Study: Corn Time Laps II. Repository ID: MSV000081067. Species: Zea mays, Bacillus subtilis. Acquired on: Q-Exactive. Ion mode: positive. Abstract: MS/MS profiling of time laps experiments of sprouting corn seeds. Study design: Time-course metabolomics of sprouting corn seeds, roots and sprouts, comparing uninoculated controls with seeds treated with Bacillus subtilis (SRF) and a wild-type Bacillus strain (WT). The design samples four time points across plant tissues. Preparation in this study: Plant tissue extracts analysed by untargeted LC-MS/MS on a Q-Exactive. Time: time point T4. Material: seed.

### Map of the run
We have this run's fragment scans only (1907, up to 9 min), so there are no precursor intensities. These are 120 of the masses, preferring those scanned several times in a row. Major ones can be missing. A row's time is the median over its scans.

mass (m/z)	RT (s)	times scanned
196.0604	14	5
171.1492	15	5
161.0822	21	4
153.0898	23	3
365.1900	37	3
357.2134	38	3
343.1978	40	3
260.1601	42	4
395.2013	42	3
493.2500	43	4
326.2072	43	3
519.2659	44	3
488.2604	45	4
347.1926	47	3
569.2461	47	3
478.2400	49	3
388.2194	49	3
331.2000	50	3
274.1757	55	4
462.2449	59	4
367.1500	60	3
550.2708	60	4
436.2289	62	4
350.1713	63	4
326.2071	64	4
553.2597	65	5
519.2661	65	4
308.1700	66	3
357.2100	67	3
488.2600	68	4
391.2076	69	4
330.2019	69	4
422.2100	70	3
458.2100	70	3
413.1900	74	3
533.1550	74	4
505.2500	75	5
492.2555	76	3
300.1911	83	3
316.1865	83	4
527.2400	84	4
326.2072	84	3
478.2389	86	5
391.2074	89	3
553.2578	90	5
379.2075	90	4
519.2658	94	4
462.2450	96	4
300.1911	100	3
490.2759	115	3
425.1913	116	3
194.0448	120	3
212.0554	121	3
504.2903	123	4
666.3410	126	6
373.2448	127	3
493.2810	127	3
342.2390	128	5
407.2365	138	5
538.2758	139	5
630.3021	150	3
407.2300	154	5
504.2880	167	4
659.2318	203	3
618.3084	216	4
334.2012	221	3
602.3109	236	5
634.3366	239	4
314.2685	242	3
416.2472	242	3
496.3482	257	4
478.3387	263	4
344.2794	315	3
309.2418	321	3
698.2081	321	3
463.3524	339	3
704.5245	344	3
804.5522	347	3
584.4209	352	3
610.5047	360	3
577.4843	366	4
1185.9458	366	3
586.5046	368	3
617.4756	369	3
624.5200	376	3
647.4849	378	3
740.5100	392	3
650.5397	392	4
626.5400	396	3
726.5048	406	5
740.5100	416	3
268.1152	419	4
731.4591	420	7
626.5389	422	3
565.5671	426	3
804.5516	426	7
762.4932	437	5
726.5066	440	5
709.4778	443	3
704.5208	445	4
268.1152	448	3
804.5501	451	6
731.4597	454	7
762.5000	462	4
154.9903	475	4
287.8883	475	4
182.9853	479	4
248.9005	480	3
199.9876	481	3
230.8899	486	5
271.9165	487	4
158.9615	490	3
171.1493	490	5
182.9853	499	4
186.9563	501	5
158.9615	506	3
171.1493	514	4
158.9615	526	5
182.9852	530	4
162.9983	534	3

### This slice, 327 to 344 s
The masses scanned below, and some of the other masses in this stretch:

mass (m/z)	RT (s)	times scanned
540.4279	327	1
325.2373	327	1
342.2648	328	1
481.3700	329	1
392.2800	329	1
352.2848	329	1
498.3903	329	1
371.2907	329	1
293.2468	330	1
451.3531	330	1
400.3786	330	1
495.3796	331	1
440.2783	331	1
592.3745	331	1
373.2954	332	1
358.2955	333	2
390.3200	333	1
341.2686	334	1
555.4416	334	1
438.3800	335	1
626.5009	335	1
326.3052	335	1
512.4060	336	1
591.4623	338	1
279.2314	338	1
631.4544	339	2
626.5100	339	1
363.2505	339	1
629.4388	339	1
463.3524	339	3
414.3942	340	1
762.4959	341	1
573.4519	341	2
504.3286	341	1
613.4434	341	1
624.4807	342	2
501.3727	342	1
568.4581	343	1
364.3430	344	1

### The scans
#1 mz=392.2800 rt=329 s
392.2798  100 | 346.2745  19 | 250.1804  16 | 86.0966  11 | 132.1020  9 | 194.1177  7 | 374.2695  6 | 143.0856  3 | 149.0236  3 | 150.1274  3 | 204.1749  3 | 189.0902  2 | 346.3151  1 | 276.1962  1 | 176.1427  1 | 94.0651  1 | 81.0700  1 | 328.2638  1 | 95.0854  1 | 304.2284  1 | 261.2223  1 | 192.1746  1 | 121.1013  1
C23H38NO4+; most likely C23H37NO4 as [M+H]+. No structure assigned.
Fragment ions: 81.0700 C6H9+ | 86.0966 C5H12N+ | 94.0651 C6H8N+ | 95.0854 C7H11+ | 121.1013 C9H13+ | 132.1020 C6H14NO2+ | 143.0856 C11H11+ | 149.0236 C8H5O3+ | 150.1274 C10H16N+ | 176.1427 C12H18N+ | 189.0902 C12H13O2+ | 192.1746 C13H22N+ | 194.1177 C11H16NO2+ loss of C12H22O2 | 204.1749 C14H22N+ loss of C9H16O4 | 250.1804 C15H24NO2+ loss of C8H14O2 | 261.2223 C18H29O+ loss of C5H9NO3 | 276.1962 C17H26NO2+ loss of C6H12O2 | 304.2284 C19H30NO2+ loss of C4H8O2 | 328.2638 C22H34NO+ loss of CH2O2 + H2O | 346.2745 C22H36NO2+ loss of CH2O2 | 374.2695 C23H36NO3+ loss of H2O | 392.2798 C23H38NO4+ (precursor)

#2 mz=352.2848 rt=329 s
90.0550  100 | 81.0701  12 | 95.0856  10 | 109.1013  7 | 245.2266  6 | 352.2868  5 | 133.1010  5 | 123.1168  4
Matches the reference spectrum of FA 18:2 amide of alanine: C21H37NO3, ion [M+H]+.
Fragment ions: 81.0701 C6H9+ | 90.0550 C3H8NO2+ | 95.0856 C7H11+ | 109.1013 C8H13+ | 123.1168 C9H15+ | 133.1010 C10H13+ | 245.2266 C18H29+ loss of C3H9NO3 | 352.2868 C21H38NO3+ (precursor)

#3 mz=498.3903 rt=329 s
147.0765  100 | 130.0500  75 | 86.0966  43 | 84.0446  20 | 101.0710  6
Ion formula C27H52N3O5+; adduct and structure open.
Fragment ions: 84.0446 C4H6NO+ | 86.0966 C5H12N+ | 101.0710 C4H9N2O+ | 130.0500 C5H8NO3+ | 147.0765 C5H11N2O3+

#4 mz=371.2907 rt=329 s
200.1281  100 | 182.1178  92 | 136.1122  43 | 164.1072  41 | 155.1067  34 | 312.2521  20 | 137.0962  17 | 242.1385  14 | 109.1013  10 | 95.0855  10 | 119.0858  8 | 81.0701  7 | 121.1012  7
Ion formula C20H39N2O4+; adduct and structure open.
Fragment ions: 81.0701 C6H9+ | 95.0855 C7H11+ | 109.1013 C8H13+ | 119.0858 C9H11+ | 121.1012 C9H13+ | 136.1122 C9H14N+ | 137.0962 C9H13O+ | 155.1067 C9H15O2+ | 164.1072 C10H14NO+ | 182.1178 C10H16NO2+ loss of C10H23NO2 | 200.1281 C10H18NO3+ loss of C10H21NO | 242.1385 C12H20NO4+ loss of C8H19N | 312.2521 C18H34NO3+ loss of C2H5NO

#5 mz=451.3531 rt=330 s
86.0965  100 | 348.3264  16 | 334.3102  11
C26H47N2O4+; most likely C26H46N2O4 as [M+H]+. No structure assigned. Likely class: Carboxylic acids and derivatives.
Fragment ions: 86.0965 C5H12N+ | 334.3102 C22H40NO+ loss of C4H7NO3 | 348.3264 C23H42NO+ loss of C3H5NO3

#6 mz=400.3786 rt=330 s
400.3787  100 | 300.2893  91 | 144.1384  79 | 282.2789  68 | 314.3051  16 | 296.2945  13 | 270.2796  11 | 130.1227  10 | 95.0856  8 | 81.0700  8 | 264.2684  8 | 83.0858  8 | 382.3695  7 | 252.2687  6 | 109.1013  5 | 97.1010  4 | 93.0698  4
C24H50NO3+; most likely C24H49NO3 as [M+H]+. No structure assigned.
Fragment ions: 81.0700 C6H9+ | 83.0858 C6H11+ | 93.0698 C7H9+ | 95.0856 C7H11+ | 97.1010 C7H13+ | 109.1013 C8H13+ | 130.1227 C7H16NO+ | 144.1384 C8H18NO+ | 252.2687 C17H34N+ loss of C7H16O3 | 270.2796 C17H36NO+ loss of C7H14O2 | 282.2789 C18H36NO+ loss of C6H14O2 | 296.2945 C19H38NO+ loss of C5H12O2 | 300.2893 C18H38NO2+ loss of C6H12O | 314.3051 C19H40NO2+ loss of C5H10O | 382.3695 C24H48NO2+ loss of H2O | 400.3787 C24H50NO3+ (precursor)

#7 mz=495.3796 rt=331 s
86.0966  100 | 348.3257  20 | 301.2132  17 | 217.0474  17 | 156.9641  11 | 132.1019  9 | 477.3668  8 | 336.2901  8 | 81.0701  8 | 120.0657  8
C28H51N2O5+; most likely C28H50N2O5 as [M+H]+. No structure assigned.
Fragment ions: 81.0701 C6H9+ | 86.0966 C5H12N+ | 120.0657 C4H10NO3+ | 132.1019 C6H14NO2+ | 301.2132 C15H29N2O4+ loss of C13H22O | 336.2901 C21H38NO2+ loss of C7H13NO3 | 348.3257 C23H42NO+ loss of C5H9NO4 | 477.3668 C28H49N2O4+ loss of H2O
Possible structures for C28H50N2O5 [M+H]+ (probability): 0.14 CCCCCC=CCC=CCCCCCCCC(=O)NC(C(=O)NC(C(=O)O)C(C)O)C(C)CC (in silico) | 0.07 CCCCCC=CCC=CCCCCCCCC(=O)NC(CC(C)C)C(=O)NC(C(=O)O)C(C)O (in silico) | 0.79 something else

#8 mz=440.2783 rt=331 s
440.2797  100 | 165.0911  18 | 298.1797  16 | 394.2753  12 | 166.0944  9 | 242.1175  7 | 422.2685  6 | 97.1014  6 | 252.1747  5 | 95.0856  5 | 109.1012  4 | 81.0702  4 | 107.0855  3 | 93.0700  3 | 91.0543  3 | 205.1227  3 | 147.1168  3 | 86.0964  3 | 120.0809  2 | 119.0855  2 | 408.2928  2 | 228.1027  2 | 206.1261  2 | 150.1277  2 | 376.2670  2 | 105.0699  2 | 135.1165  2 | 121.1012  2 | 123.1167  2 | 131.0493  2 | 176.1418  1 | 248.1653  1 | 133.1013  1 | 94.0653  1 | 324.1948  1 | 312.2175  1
Ion formula probably C27H38NO4+.
Fragment ions: 81.0702 C6H9+ | 86.0964 C5H12N+ | 91.0543 C7H7+ | 93.0700 C7H9+ | 94.0653 C6H8N+ | 95.0856 C7H11+ | 97.1014 C7H13+ | 105.0699 C8H9+ | 107.0855 C8H11+ | 109.1012 C8H13+ | 119.0855 C9H11+ | 120.0809 C8H10N+ | 121.1012 C9H13+ | 123.1167 C9H15+ | 131.0493 C9H7O+ | 133.1013 C10H13+ | 135.1165 C10H15+ | 147.1168 C11H15+ | 150.1277 C10H16N+ | 165.0911 C10H13O2+ | 205.1227 C13H17O2+ | 228.1027 C14H14NO2+ | 242.1175 C15H16NO2+ loss of C12H22O2 | 248.1653 C15H22NO2+ loss of C12H16O2 | 252.1747 C18H22N+ loss of C9H16O4 | 298.1797 C19H24NO2+ loss of C8H14O2 | 312.2175 C17H30NO4+ loss of C10H8 | 324.1948 C21H26NO2+ loss of C6H12O2 | 394.2753 C26H36NO2+ loss of CH2O2 | 422.2685 C27H36NO3+ loss of H2O | 440.2797 C27H38NO4+ (precursor)

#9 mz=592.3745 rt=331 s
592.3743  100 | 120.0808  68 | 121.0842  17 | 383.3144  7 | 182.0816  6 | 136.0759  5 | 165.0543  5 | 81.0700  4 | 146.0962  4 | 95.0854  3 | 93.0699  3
Ion formula probably C35H50N3O5+.
Fragment ions: 81.0700 C6H9+ | 93.0699 C7H9+ | 95.0854 C7H11+ | 120.0808 C8H10N+ | 136.0759 C8H10NO+ | 146.0962 C10H12N+ | 165.0543 C9H9O3+ | 182.0816 C9H12NO3+ | 592.3743 C35H50N3O5+ (precursor)

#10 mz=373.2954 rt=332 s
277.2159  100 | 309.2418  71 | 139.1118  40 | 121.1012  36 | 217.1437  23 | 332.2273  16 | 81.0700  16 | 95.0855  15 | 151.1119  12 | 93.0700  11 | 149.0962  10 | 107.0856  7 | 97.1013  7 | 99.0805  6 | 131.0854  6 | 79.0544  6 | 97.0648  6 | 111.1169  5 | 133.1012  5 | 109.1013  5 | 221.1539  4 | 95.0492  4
Ion formula probably C21H41O5+.
Fragment ions: 79.0544 C6H7+ | 81.0700 C6H9+ | 93.0700 C7H9+ | 95.0492 C6H7O+ | 95.0855 C7H11+ | 97.0648 C6H9O+ | 97.1013 C7H13+ | 99.0805 C6H11O+ | 107.0856 C8H11+ | 109.1013 C8H13+ | 111.1169 C8H15+ | 121.1012 C9H13+ | 131.0854 C10H11+ | 133.1012 C10H13+ | 139.1118 C9H15O+ | 149.0962 C10H13O+ | 151.1119 C10H15O+ | 217.1437 C11H21O4+ loss of C10H20O | 277.2159 C18H29O2+ | 309.2418 C19H33O3+

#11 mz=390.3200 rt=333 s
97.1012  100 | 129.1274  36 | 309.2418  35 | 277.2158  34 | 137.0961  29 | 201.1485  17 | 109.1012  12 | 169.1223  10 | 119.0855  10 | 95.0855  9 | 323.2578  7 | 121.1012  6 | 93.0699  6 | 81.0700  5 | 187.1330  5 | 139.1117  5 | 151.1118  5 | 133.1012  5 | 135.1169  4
Ion formula probably C21H44NO5+.
Fragment ions: 81.0700 C6H9+ | 93.0699 C7H9+ | 95.0855 C7H11+ | 97.1012 C7H13+ | 109.1012 C8H13+ | 119.0855 C9H11+ | 121.1012 C9H13+ | 129.1274 C8H17O+ | 133.1012 C10H13+ | 135.1169 C10H15+ | 137.0961 C9H13O+ | 139.1117 C9H15O+ | 151.1118 C10H15O+ | 169.1223 C10H17O2+ | 187.1330 C10H19O3+ | 201.1485 C11H21O3+ loss of C10H23NO2 | 277.2158 C18H29O2+ | 309.2418 C19H33O3+ | 323.2578 C20H35O3+

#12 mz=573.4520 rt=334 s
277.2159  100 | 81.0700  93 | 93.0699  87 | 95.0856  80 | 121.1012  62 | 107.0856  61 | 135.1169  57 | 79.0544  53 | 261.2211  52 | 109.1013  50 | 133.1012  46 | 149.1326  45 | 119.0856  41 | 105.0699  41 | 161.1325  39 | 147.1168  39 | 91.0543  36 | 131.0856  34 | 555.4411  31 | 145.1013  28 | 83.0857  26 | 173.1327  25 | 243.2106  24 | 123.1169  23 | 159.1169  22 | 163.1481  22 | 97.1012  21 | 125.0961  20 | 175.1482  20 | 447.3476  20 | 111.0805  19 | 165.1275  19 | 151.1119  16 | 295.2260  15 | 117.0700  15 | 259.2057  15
Ion formula C36H61O5+; adduct and structure open. This scan alone may not settle the call.
Fragment ions: 79.0544 C6H7+ | 81.0700 C6H9+ | 83.0857 C6H11+ | 91.0543 C7H7+ | 93.0699 C7H9+ | 95.0856 C7H11+ | 97.1012 C7H13+ | 105.0699 C8H9+ | 107.0856 C8H11+ | 109.1013 C8H13+ | 111.0805 C7H11O+ | 117.0700 C9H9+ | 119.0856 C9H11+ | 121.1012 C9H13+ | 123.1169 C9H15+ | 125.0961 C8H13O+ | 131.0856 C10H11+ | 133.1012 C10H13+ | 135.1169 C10H15+ | 145.1013 C11H13+ | 147.1168 C11H15+ | 149.1326 C11H17+ | 151.1119 C10H15O+ | 159.1169 C12H15+ | 161.1325 C12H17+ | 163.1481 C12H19+ | 165.1275 C11H17O+ | 173.1327 C13H17+ | 175.1482 C13H19+ | 243.2106 C18H27+ | 259.2057 C18H27O+ | 261.2211 C18H29O+ | 277.2159 C18H29O2+ | 295.2260 C18H31O3+ | 447.3476 C28H47O4+ loss of C8H14O | 555.4411 C36H59O4+ loss of H2O

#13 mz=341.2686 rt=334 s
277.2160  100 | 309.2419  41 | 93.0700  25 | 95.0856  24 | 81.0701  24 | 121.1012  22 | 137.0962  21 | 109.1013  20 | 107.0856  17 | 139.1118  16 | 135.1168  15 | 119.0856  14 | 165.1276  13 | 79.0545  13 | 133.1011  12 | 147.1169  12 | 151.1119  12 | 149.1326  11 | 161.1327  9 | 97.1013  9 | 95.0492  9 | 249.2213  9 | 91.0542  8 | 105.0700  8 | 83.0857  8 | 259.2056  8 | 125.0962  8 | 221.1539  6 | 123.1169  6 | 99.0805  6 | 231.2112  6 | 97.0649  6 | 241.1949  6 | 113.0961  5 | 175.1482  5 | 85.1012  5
C20H37O4+; most likely C20H36O4 as [M+H]+. No structure assigned.
Fragment ions: 79.0545 C6H7+ | 81.0701 C6H9+ | 83.0857 C6H11+ | 85.1012 C6H13+ | 91.0542 C7H7+ | 93.0700 C7H9+ | 95.0492 C6H7O+ | 95.0856 C7H11+ | 97.0649 C6H9O+ | 97.1013 C7H13+ | 99.0805 C6H11O+ | 105.0700 C8H9+ | 107.0856 C8H11+ | 109.1013 C8H13+ | 113.0961 C7H13O+ | 119.0856 C9H11+ | 121.1012 C9H13+ | 123.1169 C9H15+ | 125.0962 C8H13O+ | 133.1011 C10H13+ | 135.1168 C10H15+ | 137.0962 C9H13O+ | 139.1118 C9H15O+ | 147.1169 C11H15+ | 149.1326 C11H17+ loss of C9H20O4 | 151.1119 C10H15O+ loss of C10H22O3 | 161.1327 C12H17+ | 165.1276 C11H17O+ loss of C9H20O3 | 175.1482 C13H19+ | 231.2112 C17H27+ | 241.1949 C18H25+ | 249.2213 C17H29O+ loss of C3H8O3 | 259.2056 C18H27O+ | 277.2160 C18H29O2+ | 309.2419 C19H33O3+ loss of CH4O

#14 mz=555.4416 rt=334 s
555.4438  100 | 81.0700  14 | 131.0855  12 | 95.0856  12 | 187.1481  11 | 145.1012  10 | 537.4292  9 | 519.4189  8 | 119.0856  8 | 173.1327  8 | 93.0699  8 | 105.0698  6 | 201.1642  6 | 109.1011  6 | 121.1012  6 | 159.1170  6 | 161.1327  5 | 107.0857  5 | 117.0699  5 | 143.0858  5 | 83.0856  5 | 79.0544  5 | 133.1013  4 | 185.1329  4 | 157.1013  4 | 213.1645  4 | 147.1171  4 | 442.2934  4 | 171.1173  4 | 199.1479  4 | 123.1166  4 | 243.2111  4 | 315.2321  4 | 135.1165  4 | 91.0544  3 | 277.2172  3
Ion formula C36H59O4+; adduct and structure open.
Fragment ions: 79.0544 C6H7+ | 81.0700 C6H9+ | 83.0856 C6H11+ | 91.0544 C7H7+ | 93.0699 C7H9+ | 95.0856 C7H11+ | 105.0698 C8H9+ | 107.0857 C8H11+ | 109.1011 C8H13+ | 117.0699 C9H9+ | 119.0856 C9H11+ | 121.1012 C9H13+ | 123.1166 C9H15+ | 131.0855 C10H11+ | 133.1013 C10H13+ | 135.1165 C10H15+ | 143.0858 C11H11+ | 145.1012 C11H13+ | 147.1171 C11H15+ | 157.1013 C12H13+ | 159.1170 C12H15+ | 161.1327 C12H17+ | 171.1173 C13H15+ | 173.1327 C13H17+ | 185.1329 C14H17+ | 187.1481 C14H19+ | 199.1479 C15H19+ | 201.1642 C15H21+ | 213.1645 C16H21+ | 243.2111 C18H27+ | 277.2172 C18H29O2+ | 315.2321 C21H31O2+ | 519.4189 C36H55O2+ loss of 2 H2O | 537.4292 C36H57O3+ loss of H2O | 555.4438 C36H59O4+ (precursor)

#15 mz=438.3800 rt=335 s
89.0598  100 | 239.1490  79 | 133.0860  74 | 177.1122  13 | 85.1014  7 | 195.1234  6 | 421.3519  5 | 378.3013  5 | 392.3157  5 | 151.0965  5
C23H52NO6+; most likely C23H48O6 as [M+NH4]+. No structure assigned. Likely class: Organooxygen compounds.
Fragment ions: 85.1014 C6H13+ | 151.0965 C6H15O4+ | 195.1234 C8H19O5+ | 239.1490 C10H23O6+ loss of C13H29N | 421.3519 C23H49O6+ loss of NH3

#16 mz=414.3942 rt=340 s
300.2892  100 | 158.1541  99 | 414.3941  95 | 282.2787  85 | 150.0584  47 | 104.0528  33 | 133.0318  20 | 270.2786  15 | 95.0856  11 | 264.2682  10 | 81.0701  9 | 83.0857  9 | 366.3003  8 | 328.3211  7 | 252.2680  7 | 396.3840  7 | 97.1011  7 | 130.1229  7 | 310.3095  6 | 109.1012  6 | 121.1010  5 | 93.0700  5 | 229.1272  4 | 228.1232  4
Probably Cer 25:0;O2, C25H51NO3, as [M+H]+.
Fragment ions: 81.0701 C6H9+ | 83.0857 C6H11+ | 93.0700 C7H9+ | 95.0856 C7H11+ | 97.1011 C7H13+ | 109.1012 C8H13+ | 121.1010 C9H13+ | 130.1229 C7H16NO+ | 158.1541 C9H20NO+ | 252.2680 C17H34N+ loss of C8H18O3 | 270.2786 C17H36NO+ loss of C8H16O2 | 282.2787 C18H36NO+ loss of C7H16O2 | 300.2892 C18H38NO2+ loss of C7H14O | 310.3095 C20H40NO+ loss of C5H12O2 | 328.3211 C20H42NO2+ loss of C5H10O | 396.3840 C25H50NO2+ loss of H2O | 414.3941 C25H52NO3+ (precursor)

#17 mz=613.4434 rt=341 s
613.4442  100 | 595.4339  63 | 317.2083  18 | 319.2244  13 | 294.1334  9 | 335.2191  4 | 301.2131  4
C36H62NaO6+; most likely C36H62O6 as [M+Na]+. No structure assigned.
Fragment ions: 301.2131 C18H30NaO2+ | 317.2083 C18H30NaO3+ | 319.2244 C18H32NaO3+ | 335.2191 C18H32NaO4+ | 595.4339 C36H60NaO5+ loss of H2O | 613.4442 C36H62NaO6+ (precursor)

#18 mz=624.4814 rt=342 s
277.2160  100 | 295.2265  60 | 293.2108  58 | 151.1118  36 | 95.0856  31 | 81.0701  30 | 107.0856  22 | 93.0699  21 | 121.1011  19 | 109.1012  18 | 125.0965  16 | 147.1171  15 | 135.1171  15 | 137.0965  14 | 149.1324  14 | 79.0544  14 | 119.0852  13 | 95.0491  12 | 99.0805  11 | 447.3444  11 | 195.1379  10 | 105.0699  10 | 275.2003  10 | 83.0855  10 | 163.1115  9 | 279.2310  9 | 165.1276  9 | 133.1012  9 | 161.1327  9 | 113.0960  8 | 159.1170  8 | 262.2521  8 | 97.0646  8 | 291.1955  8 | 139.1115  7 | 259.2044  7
C36H66NO7+; most likely C36H62O7 as [M+NH4]+. No structure assigned. This ion alone may not settle the call.
Fragment ions: 79.0544 C6H7+ | 81.0701 C6H9+ | 83.0855 C6H11+ | 93.0699 C7H9+ | 95.0491 C6H7O+ | 95.0856 C7H11+ | 97.0646 C6H9O+ | 99.0805 C6H11O+ | 105.0699 C8H9+ | 107.0856 C8H11+ | 109.1012 C8H13+ | 113.0960 C7H13O+ | 119.0852 C9H11+ | 121.1011 C9H13+ | 125.0965 C8H13O+ | 133.1012 C10H13+ | 135.1171 C10H15+ | 137.0965 C9H13O+ | 139.1115 C9H15O+ | 147.1171 C11H15+ | 149.1324 C11H17+ | 151.1118 C10H15O+ | 159.1170 C12H15+ | 161.1327 C12H17+ | 163.1115 C11H15O+ | 165.1276 C11H17O+ | 195.1379 C12H19O2+ | 259.2044 C18H27O+ | 262.2521 C18H32N+ | 275.2003 C18H27O2+ | 277.2160 C18H29O2+ | 279.2310 C18H31O2+ | 291.1955 C18H27O3+ | 293.2108 C18H29O3+ | 295.2265 C18H31O3+

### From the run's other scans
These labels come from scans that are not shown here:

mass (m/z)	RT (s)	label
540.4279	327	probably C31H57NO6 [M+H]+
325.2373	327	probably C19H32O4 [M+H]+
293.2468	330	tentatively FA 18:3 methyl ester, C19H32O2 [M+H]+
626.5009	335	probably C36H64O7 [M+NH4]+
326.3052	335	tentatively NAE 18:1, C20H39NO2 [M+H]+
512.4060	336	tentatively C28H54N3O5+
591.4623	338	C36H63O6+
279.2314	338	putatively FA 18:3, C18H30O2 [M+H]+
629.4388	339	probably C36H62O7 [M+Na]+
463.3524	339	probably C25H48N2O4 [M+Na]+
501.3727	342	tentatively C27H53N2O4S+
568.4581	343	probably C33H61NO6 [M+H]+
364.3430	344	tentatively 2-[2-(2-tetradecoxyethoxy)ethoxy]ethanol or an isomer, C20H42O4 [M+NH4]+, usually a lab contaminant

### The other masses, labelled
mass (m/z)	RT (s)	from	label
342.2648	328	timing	probably [M+NH4]+ of the molecule that gives 325.2373 (C19H32O4)
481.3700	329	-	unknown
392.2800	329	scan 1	probably C23H37NO4 [M+H]+
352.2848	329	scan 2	putatively FA 18:2 amide of alanine, C21H37NO3 [M+H]+
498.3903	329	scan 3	C27H52N3O5+
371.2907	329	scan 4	C20H39N2O4+
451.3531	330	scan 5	probably C26H46N2O4 [M+H]+
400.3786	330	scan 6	probably C24H49NO3 [M+H]+
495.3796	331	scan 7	probably C28H50N2O5 [M+H]+
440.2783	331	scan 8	tentatively C27H38NO4+
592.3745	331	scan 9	tentatively C35H50N3O5+
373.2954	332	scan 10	tentatively C21H41O5+
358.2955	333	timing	probably [M+NH4]+ of the molecule that gives 341.2686 (C20H36O4)
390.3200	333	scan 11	tentatively C21H44NO5+
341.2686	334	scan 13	probably C20H36O4 [M+H]+
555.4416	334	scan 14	C36H59O4+
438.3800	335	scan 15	probably C23H48O6 [M+NH4]+
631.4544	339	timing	probably [M+Na]+ of the molecule that gives 626.5009 (C36H64O7)
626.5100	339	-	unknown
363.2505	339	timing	probably [M+Na]+ of the molecule that gives 341.2686 (C20H36O4)
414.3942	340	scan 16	likely Cer 25:0;O2, C25H51NO3 [M+H]+
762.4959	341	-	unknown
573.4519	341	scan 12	probably C36H61O5+
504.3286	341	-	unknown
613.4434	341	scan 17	probably C36H62O6 [M+Na]+
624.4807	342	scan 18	probably C36H62O7 [M+NH4]+

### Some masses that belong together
- At 327 s, 2 masses probably come from one molecule, C19H32O4: 325.2373 [M+H]+ and 342.2648 [M+NH4]+.
- At 334 s, 3 masses probably come from one molecule, C20H36O4: 341.2686 [M+H]+, 363.2505 [M+Na]+ and 358.2955 [M+NH4]+.
- At 335 s, 2 masses probably come from one molecule, C36H64O7: 626.5009 [M+NH4]+ and 631.4544 [M+Na]+.